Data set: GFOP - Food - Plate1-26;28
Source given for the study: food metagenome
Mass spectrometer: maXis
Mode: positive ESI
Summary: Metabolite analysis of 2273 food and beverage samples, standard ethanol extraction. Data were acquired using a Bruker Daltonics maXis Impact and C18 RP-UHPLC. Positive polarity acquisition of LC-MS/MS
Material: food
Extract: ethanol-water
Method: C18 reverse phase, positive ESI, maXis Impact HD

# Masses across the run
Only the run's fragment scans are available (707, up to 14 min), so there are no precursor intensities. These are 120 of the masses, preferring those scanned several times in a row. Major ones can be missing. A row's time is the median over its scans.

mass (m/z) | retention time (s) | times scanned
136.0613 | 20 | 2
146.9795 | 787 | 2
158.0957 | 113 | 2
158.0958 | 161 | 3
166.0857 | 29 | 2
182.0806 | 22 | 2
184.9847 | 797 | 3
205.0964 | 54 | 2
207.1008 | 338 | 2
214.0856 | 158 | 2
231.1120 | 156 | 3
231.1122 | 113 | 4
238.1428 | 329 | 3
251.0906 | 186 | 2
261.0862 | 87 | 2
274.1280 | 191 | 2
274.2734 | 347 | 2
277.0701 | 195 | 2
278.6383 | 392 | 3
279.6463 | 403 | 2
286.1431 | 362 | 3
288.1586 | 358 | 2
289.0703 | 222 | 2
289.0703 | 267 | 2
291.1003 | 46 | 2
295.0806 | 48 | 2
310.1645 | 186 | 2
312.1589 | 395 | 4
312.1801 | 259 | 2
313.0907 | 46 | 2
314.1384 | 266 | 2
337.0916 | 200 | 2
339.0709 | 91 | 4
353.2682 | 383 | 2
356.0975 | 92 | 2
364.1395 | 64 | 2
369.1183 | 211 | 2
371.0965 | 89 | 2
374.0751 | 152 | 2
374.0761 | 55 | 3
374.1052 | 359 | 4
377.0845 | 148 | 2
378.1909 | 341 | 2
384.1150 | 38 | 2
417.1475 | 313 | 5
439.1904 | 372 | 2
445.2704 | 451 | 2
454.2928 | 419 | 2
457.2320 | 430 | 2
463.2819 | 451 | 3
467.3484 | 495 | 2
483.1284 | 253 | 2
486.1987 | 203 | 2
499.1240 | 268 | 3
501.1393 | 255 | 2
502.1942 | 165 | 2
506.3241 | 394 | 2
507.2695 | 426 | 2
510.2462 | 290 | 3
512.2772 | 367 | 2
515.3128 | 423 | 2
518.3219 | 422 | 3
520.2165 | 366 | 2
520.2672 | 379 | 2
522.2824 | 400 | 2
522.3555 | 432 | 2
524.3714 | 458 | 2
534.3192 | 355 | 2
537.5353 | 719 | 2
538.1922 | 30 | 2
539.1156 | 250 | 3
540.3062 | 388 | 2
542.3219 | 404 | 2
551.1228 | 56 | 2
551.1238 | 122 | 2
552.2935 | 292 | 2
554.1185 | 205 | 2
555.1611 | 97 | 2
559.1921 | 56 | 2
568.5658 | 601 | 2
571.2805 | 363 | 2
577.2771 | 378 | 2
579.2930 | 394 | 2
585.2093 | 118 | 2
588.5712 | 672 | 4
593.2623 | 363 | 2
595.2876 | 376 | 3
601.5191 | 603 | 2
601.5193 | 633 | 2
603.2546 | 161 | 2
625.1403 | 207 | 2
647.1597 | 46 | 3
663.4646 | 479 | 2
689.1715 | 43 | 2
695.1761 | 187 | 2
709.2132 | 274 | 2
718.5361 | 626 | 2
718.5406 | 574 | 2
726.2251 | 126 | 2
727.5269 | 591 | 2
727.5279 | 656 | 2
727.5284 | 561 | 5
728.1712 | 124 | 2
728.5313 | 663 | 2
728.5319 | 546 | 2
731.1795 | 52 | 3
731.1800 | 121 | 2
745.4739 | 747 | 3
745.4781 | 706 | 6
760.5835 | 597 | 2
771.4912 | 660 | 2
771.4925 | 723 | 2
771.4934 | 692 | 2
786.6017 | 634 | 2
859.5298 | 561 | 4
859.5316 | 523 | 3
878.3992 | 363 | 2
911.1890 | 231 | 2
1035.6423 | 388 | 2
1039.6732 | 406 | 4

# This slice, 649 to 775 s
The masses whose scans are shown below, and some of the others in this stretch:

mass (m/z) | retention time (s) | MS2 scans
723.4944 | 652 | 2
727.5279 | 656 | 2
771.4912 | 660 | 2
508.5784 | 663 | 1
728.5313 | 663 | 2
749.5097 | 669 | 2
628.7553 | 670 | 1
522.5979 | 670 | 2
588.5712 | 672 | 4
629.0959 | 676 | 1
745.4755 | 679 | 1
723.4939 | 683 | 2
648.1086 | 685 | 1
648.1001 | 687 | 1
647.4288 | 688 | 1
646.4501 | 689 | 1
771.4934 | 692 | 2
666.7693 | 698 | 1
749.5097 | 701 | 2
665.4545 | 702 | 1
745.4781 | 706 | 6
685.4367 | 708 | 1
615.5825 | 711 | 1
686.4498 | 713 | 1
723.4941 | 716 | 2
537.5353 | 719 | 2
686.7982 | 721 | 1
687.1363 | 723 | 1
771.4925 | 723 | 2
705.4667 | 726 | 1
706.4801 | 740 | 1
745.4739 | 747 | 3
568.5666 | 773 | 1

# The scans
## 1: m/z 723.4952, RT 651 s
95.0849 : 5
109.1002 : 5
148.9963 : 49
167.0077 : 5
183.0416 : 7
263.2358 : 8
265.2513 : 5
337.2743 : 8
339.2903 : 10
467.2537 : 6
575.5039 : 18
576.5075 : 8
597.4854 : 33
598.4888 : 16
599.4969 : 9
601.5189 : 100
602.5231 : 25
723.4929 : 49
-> Likely formula C41H71O8P ([M+H]+, ion C41H72O8P+). A better scan would help confirm this.
Fragment ions: 723.4929 precursor; 601.5189 C39H69O4+ (loss of C2H3O4P); 599.4969 C39H67O4+ (loss of C2H5O4P); 575.5039 C37H67O4+ (loss of C4H5O4P); 467.2537 C25H40O6P+; 337.2743 C21H37O3+; 265.2513 C18H33O+; 263.2358 C18H31O+; 183.0416 C5H12O5P+; 109.1002 C8H13+; 95.0849 C7H11+
Structure candidates for C41H71O8P [M+H]+, most likely first: 0.42 CCC=CCC=CCC=CCCCCCCCC(=O)OC(COC(=O)CCCCCCCC=CCC=CCCCCC)COP(=O)(O)OCC; 0.58 something else

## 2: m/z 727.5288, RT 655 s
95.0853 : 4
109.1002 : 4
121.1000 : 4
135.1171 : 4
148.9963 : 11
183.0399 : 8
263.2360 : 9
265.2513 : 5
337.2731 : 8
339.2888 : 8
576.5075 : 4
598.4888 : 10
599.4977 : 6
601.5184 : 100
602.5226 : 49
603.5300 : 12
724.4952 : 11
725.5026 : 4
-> [M+H]+ of C41H75O8P; a weak lead is CCCCCC=CCC=CCCCCCCCC(=O)OC(COC(=O)CCCCCCCC=CCCCCCCCC)COP(=O)(O)OCC or something close to it.
Fragment ions: 603.5300 C39H71O4+ (loss of C2H5O4P); 601.5184 C39H69O4+ (loss of C2H7O4P); 599.4977 C39H67O4+; 339.2888 C21H39O3+; 337.2731 C21H37O3+; 265.2513 C18H33O+; 263.2360 C18H31O+; 183.0399 C5H12O5P+; 135.1171 C10H15+; 109.1002 C8H13+

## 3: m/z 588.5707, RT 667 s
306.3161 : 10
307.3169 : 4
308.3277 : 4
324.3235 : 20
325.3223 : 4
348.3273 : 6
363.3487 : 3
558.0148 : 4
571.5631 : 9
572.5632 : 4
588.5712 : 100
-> Tentative composition C39H74NO2+.
Fragment ions: 588.5712 precursor; 571.5631 C39H73NO+•; 324.3235 C21H42NO+; 308.3277 C21H42N+; 306.3161 C21H40N+
Structure candidates, most likely first: 0.11 N-methyl-N-[(Z)-3-oxoicos-11-enyl]octadec-9-enamide, CCCCCCCCC=CCCCCCCCC(=O)CCN(C)C(=O)CCCCCCCC=CCCCCCCCC as [M+H]+; 0.07 dimethyl-octadec-9-enoyl-(2-oxononadec-10-enyl)azanium, CCCCCCCCC=CCCCCCCCC(=O)C[N+](C)(C)C(=O)CCCCCCCC=CCCCCCCCC as [M]+; 0.04 N-[(Z)-octadec-9-enoyl]-N-propyloctadec-9-enamide, CCCCCCCCC=CCCCCCCCC(=O)N(CCC)C(=O)CCCCCCCC=CCCCCCCCC as [M+H]+; 0.78 something else

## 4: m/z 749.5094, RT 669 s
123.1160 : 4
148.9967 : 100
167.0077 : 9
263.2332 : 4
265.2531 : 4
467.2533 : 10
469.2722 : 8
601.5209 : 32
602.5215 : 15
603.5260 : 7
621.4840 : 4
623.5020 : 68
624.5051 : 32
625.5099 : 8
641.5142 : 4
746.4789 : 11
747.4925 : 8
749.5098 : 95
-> Likely formula C41H75O8P ([M+Na]+, ion C41H75NaO8P+).
Fragment ions: 749.5098 precursor; 263.2332 C16H32NaO+; 167.0077 C2H9NaO5P+; 148.9967 C2H7NaO4P+

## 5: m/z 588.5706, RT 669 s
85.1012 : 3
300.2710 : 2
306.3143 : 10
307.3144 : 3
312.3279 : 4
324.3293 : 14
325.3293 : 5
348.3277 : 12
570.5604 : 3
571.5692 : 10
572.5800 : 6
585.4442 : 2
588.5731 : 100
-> Tentative composition C39H74NO2+. A better scan would help confirm this.

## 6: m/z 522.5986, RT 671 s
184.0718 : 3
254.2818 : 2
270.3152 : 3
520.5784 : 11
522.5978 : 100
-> The ion is C36H76N+.

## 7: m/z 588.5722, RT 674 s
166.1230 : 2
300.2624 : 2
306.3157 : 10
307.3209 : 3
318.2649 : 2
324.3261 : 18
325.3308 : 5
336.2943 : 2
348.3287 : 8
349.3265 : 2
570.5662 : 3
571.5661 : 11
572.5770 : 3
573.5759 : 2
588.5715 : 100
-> Likely formula C39H75NO3 ([M+H-H2O]+, ion C39H74NO2+).
Fragment ions: 588.5715 precursor; 571.5661 C39H73NO+•; 324.3261 C21H42NO+; 306.3157 C21H40N+; 166.1230 C10H16NO+

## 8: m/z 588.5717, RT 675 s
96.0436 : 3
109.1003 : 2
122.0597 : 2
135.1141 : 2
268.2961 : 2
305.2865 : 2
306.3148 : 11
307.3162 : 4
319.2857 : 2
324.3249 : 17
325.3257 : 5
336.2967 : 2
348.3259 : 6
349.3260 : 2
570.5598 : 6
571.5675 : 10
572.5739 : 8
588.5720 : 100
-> The ion is C39H74NO2+.
Fragment ions: 588.5720 precursor; 571.5675 C39H73NO+•; 570.5598 C39H72NO+ (loss of H2O); 348.3259 C23H42NO+; 324.3249 C21H42NO+; 319.2857 C21H37NO+•; 306.3148 C21H40N+; 122.0597 C7H8NO+; 109.1003 C8H13+; 96.0436 C5H6NO+

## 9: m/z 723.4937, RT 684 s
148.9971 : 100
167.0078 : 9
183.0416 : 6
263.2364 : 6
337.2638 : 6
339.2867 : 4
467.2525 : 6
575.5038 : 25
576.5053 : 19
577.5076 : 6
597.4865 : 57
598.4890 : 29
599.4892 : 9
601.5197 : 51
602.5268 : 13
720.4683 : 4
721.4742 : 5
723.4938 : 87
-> [M+Na]+ of C39H73O8P; a weak lead is CCCCCC=CCC=CCCCCCCCC(=O)OCC(COP(=O)(O)OCC)OC(=O)CCCCCCCCCCCCCCC or something close to it. Class: Glycerophospholipids.
Fragment ions: 723.4938 precursor; 598.4890 C37H67NaO4+•; 575.5038 C37H67O4+ (loss of C2H6NaO4P); 467.2525 C23H41NaO6P+; 263.2364 C18H31O+; 167.0078 C2H9NaO5P+; 148.9971 C2H7NaO4P+

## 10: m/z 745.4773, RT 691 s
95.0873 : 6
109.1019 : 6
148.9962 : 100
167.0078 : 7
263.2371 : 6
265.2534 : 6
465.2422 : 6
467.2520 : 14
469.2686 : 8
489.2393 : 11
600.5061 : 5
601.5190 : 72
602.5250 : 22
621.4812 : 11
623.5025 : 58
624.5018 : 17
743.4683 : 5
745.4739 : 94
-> Likely formula C41H71O8P ([M+Na]+, ion C41H71NaO8P+). Class: Glycerophospholipids. A better scan would help confirm this.
Fragment ions: 623.5025 C39H68NaO4+ (loss of C2H3O4P); 621.4812 C39H66NaO4+ (loss of C2H5O4P); 601.5190 C39H69O4+ (loss of C2H2NaO4P); 263.2371 C18H31O+; 167.0078 C2H9NaO5P+; 148.9962 C2H7NaO4P+

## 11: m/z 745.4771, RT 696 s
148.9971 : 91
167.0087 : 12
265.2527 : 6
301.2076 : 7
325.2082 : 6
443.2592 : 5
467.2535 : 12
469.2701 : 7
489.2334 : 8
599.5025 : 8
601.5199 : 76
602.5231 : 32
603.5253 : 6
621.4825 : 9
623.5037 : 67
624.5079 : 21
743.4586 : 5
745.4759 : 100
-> Tentative composition C41H71NaO8P+. A better scan would help confirm this.
Fragment ions: 745.4759 precursor; 621.4825 C39H66NaO4+ (loss of C2H5O4P); 601.5199 C39H69O4+ (loss of C2H2NaO4P); 599.5025 C39H67O4+ (loss of C2H4NaO4P); 489.2334 C25H39NaO6P+; 265.2527 C18H33O+; 148.9971 C2H7NaO4P+
Structure candidates for C41H71O8P [M+Na]+, most likely first: 0.26 CCC=CCC=CCC=CCCCCCCCC(=O)OC(COC(=O)CCCCCCCC=CCC=CCCCCC)COP(=O)(O)OCC; 0.74 something else

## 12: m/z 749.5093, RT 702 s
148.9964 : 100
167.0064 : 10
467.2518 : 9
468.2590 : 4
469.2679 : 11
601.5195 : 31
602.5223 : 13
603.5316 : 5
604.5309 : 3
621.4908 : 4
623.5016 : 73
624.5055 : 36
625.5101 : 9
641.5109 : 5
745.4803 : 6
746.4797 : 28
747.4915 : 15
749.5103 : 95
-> Likely formula C41H75O8P ([M+Na]+, ion C41H75NaO8P+).
Fragment ions: 749.5103 precursor; 601.5195 C39H69O4+ (loss of C2H6NaO4P); 167.0064 C2H9NaO5P+; 148.9964 C2H7NaO4P+

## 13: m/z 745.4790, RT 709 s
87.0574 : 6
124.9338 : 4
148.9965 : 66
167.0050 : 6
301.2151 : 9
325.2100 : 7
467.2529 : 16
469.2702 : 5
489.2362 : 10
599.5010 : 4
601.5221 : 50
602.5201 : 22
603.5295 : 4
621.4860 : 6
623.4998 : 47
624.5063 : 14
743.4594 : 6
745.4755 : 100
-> Tentative composition C41H71NaO8P+. Another ion of the same compound would help confirm this.
Fragment ions: 745.4755 precursor; 624.5063 C39H69NaO4+•; 623.4998 C39H68NaO4+ (loss of C2H3O4P); 621.4860 C39H66NaO4+ (loss of C2H5O4P); 489.2362 C25H39NaO6P+; 469.2702 C25H42O6P+; 301.2151 C20H29O2+; 148.9965 C2H7NaO4P+

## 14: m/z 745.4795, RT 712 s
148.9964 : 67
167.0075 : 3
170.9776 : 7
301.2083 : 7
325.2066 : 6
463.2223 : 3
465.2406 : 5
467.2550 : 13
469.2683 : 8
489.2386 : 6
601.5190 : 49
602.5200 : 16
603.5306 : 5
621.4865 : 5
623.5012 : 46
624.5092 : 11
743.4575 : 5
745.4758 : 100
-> Tentative composition C41H71NaO8P+. Another ion of the same compound would help confirm this.
Fragment ions: 745.4758 precursor; 624.5092 C39H69NaO4+•; 623.5012 C39H68NaO4+ (loss of C2H3O4P); 621.4865 C39H66NaO4+ (loss of C2H5O4P); 603.5306 C39H71O4+ (loss of C2NaO4P); 601.5190 C39H69O4+ (loss of C2H2NaO4P); 489.2386 C25H39NaO6P+; 467.2550 C25H40O6P+; 167.0075 C2H9NaO5P+; 148.9964 C2H7NaO4P+

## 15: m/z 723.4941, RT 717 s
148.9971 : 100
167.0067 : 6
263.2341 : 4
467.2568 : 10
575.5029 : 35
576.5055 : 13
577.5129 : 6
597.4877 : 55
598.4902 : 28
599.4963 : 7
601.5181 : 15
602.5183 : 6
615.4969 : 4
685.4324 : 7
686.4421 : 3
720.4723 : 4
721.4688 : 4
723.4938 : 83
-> [M+Na]+ of C39H73O8P; a weak lead is CCCCCC=CCC=CCCCCCCCC(=O)OCC(COP(=O)(O)OCC)OC(=O)CCCCCCCCCCCCCCC or something close to it. Class: Glycerophospholipids.
Fragment ions: 723.4938 precursor; 601.5181 C37H70NaO4+ (loss of C2H3O4P); 575.5029 C37H67O4+ (loss of C2H6NaO4P); 167.0067 C2H9NaO5P+; 148.9971 C2H7NaO4P+

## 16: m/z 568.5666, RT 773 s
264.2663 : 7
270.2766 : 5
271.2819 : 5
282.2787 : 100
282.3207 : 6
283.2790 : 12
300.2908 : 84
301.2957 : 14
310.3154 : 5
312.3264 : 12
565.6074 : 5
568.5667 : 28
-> The ion is C36H74NO3+.
Fragment ions: 568.5667 precursor; 312.3264 C20H42NO+; 282.2787 C18H36NO+; 270.2766 C17H36NO+; 264.2663 C18H34N+

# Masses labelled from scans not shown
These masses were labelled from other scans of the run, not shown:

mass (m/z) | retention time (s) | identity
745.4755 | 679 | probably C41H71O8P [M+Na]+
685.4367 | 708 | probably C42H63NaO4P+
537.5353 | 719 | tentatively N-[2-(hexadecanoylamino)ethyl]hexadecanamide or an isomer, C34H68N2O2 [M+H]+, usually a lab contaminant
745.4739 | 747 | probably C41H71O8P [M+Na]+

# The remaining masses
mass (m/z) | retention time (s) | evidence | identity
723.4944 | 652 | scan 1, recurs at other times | probably C41H71O8P [M+H]+ (perhaps background, or a peak's tail)
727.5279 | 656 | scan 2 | tentatively CCCCCC=CCC=CCCCCCCCC(=O)OC(COC(=O)CCCCCCCC=CCCCCCCCC)COP(=O)(O)OCC or an isomer, C41H75O8P [M+H]+
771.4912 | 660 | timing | probably [M+2Na-H]+ of the molecule that gives 727.5279 (C41H75O8P)
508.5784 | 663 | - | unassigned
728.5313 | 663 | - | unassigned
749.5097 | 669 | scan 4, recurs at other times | probably C41H75O8P [M+Na]+ (perhaps background, or a peak's tail)
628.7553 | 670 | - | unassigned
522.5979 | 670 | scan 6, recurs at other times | probably C36H76N+ (perhaps background, or a peak's tail)
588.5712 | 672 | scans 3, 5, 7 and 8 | probably C39H75NO3 [M+H-H2O]+
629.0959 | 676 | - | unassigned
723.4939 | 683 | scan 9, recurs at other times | tentatively CCCCCC=CCC=CCCCCCCCC(=O)OCC(COP(=O)(O)OCC)OC(=O)CCCCCCCCCCCCCCC or an isomer, C39H73O8P [M+Na]+ (perhaps background, or a peak's tail)
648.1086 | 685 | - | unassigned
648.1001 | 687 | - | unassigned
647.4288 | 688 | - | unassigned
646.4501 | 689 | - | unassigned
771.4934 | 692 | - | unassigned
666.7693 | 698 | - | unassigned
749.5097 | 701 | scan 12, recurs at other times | probably C41H75O8P [M+Na]+ (perhaps background, or a peak's tail)
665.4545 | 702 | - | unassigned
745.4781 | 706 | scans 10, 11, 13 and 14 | probably C41H71O8P [M+Na]+
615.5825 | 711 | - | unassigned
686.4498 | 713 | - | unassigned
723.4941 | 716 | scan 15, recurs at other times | tentatively CCCCCC=CCC=CCCCCCCCC(=O)OCC(COP(=O)(O)OCC)OC(=O)CCCCCCCCCCCCCCC or an isomer, C39H73O8P [M+Na]+ (perhaps background, or a peak's tail)
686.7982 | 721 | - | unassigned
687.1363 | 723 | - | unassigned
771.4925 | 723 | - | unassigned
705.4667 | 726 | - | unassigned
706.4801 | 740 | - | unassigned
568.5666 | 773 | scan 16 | C36H74NO3+

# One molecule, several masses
- At 656 s, 2 masses probably come from one molecule, tentatively CCCCCC=CCC=CCCCCCCCC(=O)OC(COC(=O)CCCCCCCC=CCCCCCCCC)COP(=O)(O)OCC or an isomer (C41H75O8P): 727.5279 [M+H]+ and 771.4912 [M+2Na-H]+.